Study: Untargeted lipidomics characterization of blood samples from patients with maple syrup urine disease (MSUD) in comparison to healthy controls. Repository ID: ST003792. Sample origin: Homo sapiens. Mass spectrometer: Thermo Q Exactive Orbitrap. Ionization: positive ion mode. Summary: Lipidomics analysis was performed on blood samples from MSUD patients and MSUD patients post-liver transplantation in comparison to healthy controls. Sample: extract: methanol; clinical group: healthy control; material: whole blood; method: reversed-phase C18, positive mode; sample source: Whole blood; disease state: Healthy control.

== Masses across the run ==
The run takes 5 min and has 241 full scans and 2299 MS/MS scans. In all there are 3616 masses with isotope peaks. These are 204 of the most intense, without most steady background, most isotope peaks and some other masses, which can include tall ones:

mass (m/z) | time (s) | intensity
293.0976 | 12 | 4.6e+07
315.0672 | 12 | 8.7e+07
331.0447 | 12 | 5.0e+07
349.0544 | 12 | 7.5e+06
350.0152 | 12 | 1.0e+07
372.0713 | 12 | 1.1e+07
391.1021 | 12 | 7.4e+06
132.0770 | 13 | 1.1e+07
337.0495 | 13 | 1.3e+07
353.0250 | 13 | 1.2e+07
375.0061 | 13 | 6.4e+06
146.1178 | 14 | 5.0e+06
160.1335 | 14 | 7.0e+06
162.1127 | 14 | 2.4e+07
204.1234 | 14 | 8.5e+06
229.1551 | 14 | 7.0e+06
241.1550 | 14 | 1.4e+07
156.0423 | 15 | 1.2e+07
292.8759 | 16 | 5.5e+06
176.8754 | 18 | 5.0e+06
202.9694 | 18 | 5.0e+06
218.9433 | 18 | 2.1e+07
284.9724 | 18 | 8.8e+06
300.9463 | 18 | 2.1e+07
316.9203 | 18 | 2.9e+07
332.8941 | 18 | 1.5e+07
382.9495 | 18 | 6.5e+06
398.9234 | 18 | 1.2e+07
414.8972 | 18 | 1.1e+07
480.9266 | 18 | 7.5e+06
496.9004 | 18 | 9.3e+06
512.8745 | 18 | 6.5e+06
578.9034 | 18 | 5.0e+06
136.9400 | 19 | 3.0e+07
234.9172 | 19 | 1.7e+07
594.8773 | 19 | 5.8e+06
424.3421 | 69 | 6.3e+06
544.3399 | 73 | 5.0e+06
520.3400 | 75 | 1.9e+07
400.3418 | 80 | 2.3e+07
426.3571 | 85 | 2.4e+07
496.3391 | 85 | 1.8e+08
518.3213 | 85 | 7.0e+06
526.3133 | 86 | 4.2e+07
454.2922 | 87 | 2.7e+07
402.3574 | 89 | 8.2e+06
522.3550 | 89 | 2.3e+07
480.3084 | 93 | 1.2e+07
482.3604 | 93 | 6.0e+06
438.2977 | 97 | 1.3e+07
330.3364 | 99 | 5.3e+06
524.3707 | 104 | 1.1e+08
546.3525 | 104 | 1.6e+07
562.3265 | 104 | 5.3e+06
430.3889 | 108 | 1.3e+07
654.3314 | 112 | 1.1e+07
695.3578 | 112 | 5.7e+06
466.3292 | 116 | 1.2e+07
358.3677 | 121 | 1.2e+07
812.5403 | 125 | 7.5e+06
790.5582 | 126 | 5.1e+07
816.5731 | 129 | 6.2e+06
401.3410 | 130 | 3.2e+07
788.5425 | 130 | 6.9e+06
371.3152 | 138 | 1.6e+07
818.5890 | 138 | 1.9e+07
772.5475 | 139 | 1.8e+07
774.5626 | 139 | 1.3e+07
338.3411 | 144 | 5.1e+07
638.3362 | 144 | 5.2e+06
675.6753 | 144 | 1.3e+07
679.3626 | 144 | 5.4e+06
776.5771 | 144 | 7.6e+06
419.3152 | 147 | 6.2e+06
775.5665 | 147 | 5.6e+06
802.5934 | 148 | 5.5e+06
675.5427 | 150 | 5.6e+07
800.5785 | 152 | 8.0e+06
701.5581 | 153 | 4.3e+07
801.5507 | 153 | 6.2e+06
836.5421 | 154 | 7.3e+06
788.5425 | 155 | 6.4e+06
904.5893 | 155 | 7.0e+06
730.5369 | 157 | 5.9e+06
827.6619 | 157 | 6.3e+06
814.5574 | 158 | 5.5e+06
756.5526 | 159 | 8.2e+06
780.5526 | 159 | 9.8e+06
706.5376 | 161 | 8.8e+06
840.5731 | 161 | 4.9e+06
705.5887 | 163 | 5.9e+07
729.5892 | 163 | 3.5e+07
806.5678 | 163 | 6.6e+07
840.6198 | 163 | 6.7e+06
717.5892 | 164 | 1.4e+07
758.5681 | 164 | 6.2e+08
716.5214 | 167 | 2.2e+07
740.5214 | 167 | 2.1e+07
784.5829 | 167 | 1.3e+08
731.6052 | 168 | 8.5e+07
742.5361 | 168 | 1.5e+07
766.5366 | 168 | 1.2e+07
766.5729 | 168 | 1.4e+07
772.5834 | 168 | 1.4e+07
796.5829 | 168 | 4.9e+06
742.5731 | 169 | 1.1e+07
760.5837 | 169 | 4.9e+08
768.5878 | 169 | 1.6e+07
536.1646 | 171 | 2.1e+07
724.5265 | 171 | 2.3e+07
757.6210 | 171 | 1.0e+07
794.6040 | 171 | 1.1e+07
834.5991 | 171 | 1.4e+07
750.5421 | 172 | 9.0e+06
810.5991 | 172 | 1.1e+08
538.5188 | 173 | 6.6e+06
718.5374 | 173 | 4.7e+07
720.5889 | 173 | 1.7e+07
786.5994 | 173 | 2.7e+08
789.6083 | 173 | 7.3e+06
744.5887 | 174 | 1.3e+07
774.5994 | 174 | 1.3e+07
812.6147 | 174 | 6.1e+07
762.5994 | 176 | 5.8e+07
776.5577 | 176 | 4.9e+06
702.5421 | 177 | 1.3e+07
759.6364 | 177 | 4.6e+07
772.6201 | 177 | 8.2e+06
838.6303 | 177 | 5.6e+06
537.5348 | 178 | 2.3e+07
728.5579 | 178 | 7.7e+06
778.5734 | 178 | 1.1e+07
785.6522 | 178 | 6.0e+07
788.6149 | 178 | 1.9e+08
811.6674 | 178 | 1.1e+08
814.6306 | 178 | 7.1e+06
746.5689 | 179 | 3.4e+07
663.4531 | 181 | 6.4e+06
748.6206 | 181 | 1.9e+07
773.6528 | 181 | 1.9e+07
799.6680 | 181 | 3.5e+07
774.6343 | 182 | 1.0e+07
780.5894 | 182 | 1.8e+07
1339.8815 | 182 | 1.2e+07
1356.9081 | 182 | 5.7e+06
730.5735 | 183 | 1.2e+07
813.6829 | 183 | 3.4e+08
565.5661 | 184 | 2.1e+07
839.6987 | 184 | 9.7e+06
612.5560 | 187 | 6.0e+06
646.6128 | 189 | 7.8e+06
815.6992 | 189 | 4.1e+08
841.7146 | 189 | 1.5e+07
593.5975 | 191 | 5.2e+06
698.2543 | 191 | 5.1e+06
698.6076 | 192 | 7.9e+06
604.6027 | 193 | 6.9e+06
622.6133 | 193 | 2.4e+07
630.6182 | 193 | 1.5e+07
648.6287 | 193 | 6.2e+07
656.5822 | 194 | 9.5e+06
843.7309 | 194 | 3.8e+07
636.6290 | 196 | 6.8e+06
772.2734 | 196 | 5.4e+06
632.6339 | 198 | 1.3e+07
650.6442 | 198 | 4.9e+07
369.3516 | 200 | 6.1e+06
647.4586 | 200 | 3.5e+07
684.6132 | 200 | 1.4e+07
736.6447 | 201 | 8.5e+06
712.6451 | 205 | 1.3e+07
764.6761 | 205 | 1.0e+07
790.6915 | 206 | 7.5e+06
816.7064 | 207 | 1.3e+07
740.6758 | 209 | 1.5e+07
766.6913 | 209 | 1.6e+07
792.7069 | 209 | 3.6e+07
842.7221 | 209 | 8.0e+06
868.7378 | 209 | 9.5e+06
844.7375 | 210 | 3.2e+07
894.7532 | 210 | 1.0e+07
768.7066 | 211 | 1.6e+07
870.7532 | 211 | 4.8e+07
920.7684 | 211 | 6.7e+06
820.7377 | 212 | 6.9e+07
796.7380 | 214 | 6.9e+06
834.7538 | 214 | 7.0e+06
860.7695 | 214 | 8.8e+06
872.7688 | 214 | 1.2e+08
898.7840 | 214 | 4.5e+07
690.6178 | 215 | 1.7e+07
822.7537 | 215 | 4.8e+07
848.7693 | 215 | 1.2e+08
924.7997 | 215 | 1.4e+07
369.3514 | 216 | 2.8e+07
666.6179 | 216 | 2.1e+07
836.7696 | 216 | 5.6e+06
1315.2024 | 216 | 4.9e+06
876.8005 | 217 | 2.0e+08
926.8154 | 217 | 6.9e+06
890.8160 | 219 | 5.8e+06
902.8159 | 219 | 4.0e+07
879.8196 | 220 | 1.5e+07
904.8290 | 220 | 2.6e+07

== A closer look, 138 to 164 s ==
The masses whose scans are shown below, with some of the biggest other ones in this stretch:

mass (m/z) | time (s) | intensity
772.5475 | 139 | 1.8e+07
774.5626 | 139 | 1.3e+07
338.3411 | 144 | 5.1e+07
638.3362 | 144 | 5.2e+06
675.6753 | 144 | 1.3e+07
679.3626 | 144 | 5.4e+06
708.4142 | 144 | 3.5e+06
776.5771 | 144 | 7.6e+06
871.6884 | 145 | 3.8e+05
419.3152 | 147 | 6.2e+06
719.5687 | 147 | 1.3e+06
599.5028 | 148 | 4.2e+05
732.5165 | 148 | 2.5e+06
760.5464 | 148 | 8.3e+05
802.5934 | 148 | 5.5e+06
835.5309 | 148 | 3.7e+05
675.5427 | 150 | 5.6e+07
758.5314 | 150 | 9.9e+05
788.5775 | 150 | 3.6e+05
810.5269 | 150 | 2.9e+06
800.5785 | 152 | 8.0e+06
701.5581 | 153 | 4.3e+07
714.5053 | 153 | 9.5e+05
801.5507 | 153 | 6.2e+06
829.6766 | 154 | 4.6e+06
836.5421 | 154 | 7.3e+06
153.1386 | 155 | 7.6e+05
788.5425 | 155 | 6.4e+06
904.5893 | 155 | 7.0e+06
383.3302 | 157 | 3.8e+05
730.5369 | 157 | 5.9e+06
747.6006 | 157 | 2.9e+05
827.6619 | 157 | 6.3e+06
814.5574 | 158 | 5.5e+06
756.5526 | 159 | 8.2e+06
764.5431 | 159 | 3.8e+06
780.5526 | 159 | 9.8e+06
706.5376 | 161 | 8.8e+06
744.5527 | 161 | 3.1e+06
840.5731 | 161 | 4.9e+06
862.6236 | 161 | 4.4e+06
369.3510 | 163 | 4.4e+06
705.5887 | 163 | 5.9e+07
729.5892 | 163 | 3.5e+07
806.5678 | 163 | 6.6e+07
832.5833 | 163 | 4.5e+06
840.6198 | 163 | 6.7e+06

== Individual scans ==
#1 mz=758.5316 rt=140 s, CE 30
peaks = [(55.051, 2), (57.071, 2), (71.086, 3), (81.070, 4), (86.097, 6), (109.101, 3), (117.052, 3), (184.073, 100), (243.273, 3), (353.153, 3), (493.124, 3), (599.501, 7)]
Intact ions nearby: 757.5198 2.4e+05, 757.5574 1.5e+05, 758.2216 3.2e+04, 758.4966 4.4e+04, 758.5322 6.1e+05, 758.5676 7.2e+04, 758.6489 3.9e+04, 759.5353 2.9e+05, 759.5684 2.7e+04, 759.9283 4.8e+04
Tentatively the lipid PE 36:3;O (C41H76NO9P, [M+H]+). Estimated probability 0.63.
Peaks: 184.073 = C5H15NO4P+ | 86.097 = C5H12N+

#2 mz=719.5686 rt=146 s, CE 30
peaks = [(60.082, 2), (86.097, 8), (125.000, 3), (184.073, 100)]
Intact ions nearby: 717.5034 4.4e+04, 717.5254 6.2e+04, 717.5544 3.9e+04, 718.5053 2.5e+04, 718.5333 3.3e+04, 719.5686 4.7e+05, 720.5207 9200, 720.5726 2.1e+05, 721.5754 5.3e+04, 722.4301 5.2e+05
Likely formula C39H79N2O7P ([M+H]+, ion C39H80N2O7P+). Estimated probability 0.87.
Peaks: 184.073 = C5H15NO4P+ | 86.097 = C5H12N+

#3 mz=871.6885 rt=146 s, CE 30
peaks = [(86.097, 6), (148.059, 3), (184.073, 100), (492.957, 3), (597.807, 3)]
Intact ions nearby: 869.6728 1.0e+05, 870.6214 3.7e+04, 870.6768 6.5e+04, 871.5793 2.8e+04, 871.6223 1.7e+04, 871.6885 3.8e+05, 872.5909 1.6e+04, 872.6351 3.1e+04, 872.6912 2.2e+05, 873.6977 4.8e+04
Ion formula probably C49H96N2O8P+.
Peaks: 184.073 = C5H15NO4P+ | 86.097 = C5H12N+

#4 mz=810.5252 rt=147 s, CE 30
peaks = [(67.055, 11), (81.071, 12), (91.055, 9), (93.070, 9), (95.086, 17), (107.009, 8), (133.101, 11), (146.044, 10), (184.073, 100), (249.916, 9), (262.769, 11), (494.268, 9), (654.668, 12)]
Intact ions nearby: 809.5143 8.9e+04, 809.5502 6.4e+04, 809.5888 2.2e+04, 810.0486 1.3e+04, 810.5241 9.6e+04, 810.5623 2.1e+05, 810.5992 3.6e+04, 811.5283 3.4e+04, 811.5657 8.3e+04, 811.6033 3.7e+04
Likely the lipid PS 38:5 (C44H76NO10P, [M+H]+). Estimated probability 0.85. The spectrum may be mixed.
Peaks: 494.268 = C26H41NO6P+ | 184.073 = C5H15NO4P+ | 95.086 = C7H11+ | 93.070 = C7H9+ | 91.055 = C7H7+ | 81.071 = C6H9+ | 67.055 = C5H7+

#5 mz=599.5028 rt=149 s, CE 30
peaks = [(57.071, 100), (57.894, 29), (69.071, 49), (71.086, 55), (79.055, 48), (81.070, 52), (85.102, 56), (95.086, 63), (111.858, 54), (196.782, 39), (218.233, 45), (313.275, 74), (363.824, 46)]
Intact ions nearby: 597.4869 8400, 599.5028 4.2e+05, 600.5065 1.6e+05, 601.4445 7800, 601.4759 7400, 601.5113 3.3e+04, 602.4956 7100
Ion formula probably C39H67O4+. Estimated probability 0.55.
Peaks: 313.275 = C19H37O3+ | 95.086 = C7H11+ | 85.102 = C6H13+ | 81.070 = C6H9+ | 79.055 = C6H7+ | 71.086 = C5H11+ | 69.071 = C5H9+ | 57.071 = C4H9+

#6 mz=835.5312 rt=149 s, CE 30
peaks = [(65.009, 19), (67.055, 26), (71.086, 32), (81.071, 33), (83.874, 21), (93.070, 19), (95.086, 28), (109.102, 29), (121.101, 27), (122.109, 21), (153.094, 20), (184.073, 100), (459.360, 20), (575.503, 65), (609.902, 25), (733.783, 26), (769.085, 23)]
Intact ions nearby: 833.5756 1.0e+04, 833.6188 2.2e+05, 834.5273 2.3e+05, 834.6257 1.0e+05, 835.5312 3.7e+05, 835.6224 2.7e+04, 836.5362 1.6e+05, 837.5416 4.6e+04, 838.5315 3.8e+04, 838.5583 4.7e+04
By mass alone: 109.102 C8H13+, 95.086 C7H11+, 93.070 C7H9+, 81.071 C6H9+, 71.086 C5H11+, 67.055 C5H7+. Formula: undetermined. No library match.

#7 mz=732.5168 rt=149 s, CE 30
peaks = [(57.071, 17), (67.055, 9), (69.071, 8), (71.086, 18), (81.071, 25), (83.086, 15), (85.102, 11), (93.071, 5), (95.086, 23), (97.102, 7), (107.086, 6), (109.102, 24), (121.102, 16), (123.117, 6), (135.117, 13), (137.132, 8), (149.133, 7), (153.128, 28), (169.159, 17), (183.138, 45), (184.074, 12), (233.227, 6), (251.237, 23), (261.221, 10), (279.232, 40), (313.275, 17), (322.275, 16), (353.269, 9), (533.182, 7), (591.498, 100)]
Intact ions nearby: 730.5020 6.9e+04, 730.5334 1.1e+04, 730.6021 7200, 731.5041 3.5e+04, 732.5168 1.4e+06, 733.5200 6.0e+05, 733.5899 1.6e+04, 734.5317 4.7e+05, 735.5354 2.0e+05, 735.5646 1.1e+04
The ion is C39H75NO9P+. Estimated probability 0.98.
Peaks: 353.269 = C21H37O4+ | 322.275 = C20H36NO2+ | 313.275 = C19H37O3+ | 233.227 = C17H29+ | 184.074 = C5H15NO4P+ | 183.138 = C11H19O2+ | 169.159 = C11H21O+ | 153.128 = C10H17O+ | 149.133 = C11H17+ | 137.132 = C10H17+ | 135.117 = C10H15+ | 123.117 = C9H15+ | 121.102 = C9H13+ | 109.102 = C8H13+ | 107.086 = C8H11+ | 97.102 = C7H13+ | 95.086 = C7H11+ | 85.102 = C6H13+ | 83.086 = C6H11+ | 81.071 = C6H9+ | 71.086 = C5H11+ | 69.071 = C5H9+ | 67.055 = C5H7+ | 57.071 = C4H9+

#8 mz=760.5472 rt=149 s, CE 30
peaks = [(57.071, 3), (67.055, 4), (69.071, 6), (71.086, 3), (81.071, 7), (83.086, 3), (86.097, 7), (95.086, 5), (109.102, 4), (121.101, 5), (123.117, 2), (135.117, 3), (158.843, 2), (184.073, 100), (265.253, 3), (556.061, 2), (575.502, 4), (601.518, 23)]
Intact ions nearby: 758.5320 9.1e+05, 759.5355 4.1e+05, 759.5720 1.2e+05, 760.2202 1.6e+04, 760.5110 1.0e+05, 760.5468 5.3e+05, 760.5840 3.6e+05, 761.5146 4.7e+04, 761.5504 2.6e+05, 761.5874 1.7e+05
Ion formula probably C41H79NO9P+. Estimated probability 0.84. Class: Glycerophospholipids. A better scan would help confirm this.
Peaks: 184.073 = C5H15NO4P+ | 121.101 = C9H13+ | 95.086 = C7H11+ | 86.097 = C5H12N+ | 81.071 = C6H9+ | 69.071 = C5H9+ | 67.055 = C5H7+

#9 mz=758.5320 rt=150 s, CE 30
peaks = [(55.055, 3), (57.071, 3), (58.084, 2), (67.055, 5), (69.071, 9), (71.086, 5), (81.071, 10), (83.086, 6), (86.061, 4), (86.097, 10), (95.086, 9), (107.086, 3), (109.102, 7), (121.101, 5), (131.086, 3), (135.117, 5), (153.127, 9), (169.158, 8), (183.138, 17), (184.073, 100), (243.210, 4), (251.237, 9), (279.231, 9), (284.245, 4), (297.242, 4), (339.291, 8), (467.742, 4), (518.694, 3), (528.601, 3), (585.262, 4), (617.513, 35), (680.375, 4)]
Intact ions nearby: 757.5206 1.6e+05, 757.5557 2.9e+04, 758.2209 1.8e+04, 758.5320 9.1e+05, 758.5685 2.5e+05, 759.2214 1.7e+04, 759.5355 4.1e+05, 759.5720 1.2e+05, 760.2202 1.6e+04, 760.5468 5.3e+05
Ion formula probably C41H77NO9P+. Estimated probability 0.66.
Peaks: 339.291 = C21H39O3+ | 251.237 = C17H31O+ | 184.073 = C5H15NO4P+ | 183.138 = C11H19O2+ | 153.127 = C10H17O+ | 135.117 = C10H15+ | 121.101 = C9H13+ | 109.102 = C8H13+ | 95.086 = C7H11+ | 86.097 = C5H12N+ | 83.086 = C6H11+ | 81.071 = C6H9+ | 71.086 = C5H11+ | 69.071 = C5H9+ | 67.055 = C5H7+

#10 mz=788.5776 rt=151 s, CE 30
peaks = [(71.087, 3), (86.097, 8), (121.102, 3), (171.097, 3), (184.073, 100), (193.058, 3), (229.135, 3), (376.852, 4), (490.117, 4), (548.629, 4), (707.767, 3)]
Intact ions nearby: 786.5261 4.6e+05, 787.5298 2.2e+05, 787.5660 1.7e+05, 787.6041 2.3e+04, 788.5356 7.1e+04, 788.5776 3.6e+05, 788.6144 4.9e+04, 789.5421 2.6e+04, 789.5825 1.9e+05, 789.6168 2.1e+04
Likely formula C43H82NO9P ([M+H]+, ion C43H83NO9P+). Estimated probability 0.72.
Peaks: 184.073 = C5H15NO4P+ | 86.097 = C5H12N+

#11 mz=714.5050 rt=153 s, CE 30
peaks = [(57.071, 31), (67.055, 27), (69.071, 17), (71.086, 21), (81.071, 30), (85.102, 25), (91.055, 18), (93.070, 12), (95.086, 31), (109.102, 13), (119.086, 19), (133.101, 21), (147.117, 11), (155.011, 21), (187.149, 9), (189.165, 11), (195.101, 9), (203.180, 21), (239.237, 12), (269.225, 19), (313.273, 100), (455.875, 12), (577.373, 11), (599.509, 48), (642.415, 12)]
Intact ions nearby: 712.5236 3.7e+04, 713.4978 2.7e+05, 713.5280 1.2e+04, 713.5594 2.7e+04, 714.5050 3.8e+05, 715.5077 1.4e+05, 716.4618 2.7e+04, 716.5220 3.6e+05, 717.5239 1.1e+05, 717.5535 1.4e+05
Ion formula probably C39H73NO8P+. Estimated probability 0.77. Class: Glycerophospholipids.
Peaks: 642.415 = C34H61NO8P+ (C5H12 lost) | 239.237 = C16H31O+ | 203.180 = C15H23+ | 189.165 = C14H21+ | 187.149 = C14H19+ | 155.011 = C3H8O5P+ | 147.117 = C11H15+ | 133.101 = C10H13+ | 119.086 = C9H11+ | 109.102 = C8H13+ | 95.086 = C7H11+ | 93.070 = C7H9+ | 91.055 = C7H7+ | 85.102 = C6H13+ | 81.071 = C6H9+ | 71.086 = C5H11+ | 69.071 = C5H9+ | 67.055 = C5H7+ | 57.071 = C4H9+

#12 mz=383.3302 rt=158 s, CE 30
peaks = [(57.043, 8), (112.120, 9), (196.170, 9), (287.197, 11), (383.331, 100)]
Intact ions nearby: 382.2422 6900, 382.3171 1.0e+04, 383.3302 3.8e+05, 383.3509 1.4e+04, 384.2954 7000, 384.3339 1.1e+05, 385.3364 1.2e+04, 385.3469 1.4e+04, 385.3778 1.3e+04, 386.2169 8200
The ion is C27H43O+. A better scan would help confirm this.

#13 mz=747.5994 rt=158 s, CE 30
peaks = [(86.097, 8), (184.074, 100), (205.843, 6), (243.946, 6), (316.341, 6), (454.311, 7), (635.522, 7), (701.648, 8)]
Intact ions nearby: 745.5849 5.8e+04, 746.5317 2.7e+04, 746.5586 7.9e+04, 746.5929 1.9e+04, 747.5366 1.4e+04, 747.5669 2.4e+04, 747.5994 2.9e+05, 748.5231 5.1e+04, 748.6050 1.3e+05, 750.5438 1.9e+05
Ion formula probably C41H84N2O7P+. Estimated probability 0.80.
Peaks: 635.522 = C39H72O4P+ | 184.074 = C5H15NO4P+ | 86.097 = C5H12N+

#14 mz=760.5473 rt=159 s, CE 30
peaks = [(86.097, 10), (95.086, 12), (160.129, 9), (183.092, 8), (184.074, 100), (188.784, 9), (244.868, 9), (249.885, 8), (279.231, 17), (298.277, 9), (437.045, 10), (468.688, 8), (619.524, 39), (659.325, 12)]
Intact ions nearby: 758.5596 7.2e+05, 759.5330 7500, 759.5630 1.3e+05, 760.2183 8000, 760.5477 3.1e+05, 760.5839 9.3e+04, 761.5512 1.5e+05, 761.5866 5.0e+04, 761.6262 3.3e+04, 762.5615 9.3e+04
The ion is C41H79NO9P+. Estimated probability 0.90.
Peaks: 619.524 = C39H72O3P+ | 184.074 = C5H15NO4P+ | 95.086 = C7H11+ | 86.097 = C5H12N+

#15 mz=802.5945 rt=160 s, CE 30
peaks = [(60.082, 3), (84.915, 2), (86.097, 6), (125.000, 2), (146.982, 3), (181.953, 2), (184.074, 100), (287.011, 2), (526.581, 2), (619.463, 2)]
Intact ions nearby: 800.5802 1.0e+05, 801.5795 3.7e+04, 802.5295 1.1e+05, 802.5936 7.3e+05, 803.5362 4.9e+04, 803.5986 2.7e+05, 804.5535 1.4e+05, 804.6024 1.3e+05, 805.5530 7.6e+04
Lipid PC 36:2;O (C44H84NO9P, [M+H]+); chains and positions are not fixed. Estimated probability 0.91.
Peaks: 184.074 = C5H15NO4P+ | 86.097 = C5H12N+

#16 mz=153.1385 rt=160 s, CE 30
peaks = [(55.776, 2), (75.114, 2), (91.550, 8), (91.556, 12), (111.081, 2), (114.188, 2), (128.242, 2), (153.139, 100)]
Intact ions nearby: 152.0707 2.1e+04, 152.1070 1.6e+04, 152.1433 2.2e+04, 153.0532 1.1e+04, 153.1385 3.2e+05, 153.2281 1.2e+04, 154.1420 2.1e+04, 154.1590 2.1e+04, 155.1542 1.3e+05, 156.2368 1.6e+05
Ion formula probably C9H17N2+. A better scan would help confirm this.

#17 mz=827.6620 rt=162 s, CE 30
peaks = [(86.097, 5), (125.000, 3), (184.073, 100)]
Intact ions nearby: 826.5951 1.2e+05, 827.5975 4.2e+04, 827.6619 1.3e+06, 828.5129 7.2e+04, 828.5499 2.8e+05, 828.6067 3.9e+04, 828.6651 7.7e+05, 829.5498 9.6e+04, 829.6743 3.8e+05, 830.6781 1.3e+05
Ion formula probably C47H92N2O7P+. Another ion of the same compound would help confirm this. Estimated probability 0.77.
Peaks: 184.073 = C5H15NO4P+ | 86.097 = C5H12N+

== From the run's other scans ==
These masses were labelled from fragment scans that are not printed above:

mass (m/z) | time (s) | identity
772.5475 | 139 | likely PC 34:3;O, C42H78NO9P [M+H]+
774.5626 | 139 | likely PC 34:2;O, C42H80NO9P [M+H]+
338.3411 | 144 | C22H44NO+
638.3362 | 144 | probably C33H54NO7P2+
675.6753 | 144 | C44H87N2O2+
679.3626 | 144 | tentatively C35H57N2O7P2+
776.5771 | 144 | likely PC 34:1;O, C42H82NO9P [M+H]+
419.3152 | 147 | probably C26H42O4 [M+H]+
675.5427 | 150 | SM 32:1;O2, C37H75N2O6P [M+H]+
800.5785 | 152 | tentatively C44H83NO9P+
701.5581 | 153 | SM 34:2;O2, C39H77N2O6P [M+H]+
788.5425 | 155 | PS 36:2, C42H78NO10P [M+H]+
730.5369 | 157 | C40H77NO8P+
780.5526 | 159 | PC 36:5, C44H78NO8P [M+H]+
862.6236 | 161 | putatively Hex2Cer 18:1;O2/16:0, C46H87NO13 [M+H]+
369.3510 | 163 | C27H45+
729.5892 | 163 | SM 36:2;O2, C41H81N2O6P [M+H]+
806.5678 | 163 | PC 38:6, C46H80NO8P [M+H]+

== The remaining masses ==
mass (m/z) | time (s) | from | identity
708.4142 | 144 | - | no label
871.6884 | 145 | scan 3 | tentatively C49H96N2O8P+
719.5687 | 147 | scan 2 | probably C39H79N2O7P [M+H]+
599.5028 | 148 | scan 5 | tentatively C39H67O4+
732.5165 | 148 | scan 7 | C39H75NO9P+
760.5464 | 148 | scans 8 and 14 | tentatively C41H79NO9P+
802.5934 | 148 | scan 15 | PC 36:2;O, C44H84NO9P [M+H]+
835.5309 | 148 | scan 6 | no label
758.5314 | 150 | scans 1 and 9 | tentatively PE 36:3;O, C41H76NO9P [M+H]+
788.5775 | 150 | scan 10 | probably C43H82NO9P [M+H]+
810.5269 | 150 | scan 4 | likely PS 38:5, C44H76NO10P [M+H]+ (the spectrum may be mixed)
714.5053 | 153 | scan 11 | tentatively C39H73NO8P+
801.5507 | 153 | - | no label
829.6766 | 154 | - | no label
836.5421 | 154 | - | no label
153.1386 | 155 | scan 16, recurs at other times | tentatively C9H17N2+ (perhaps background, or a peak's tail)
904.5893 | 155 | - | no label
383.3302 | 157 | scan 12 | probably C27H43O+
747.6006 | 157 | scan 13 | tentatively C41H84N2O7P+
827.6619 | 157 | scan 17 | tentatively C47H92N2O7P+
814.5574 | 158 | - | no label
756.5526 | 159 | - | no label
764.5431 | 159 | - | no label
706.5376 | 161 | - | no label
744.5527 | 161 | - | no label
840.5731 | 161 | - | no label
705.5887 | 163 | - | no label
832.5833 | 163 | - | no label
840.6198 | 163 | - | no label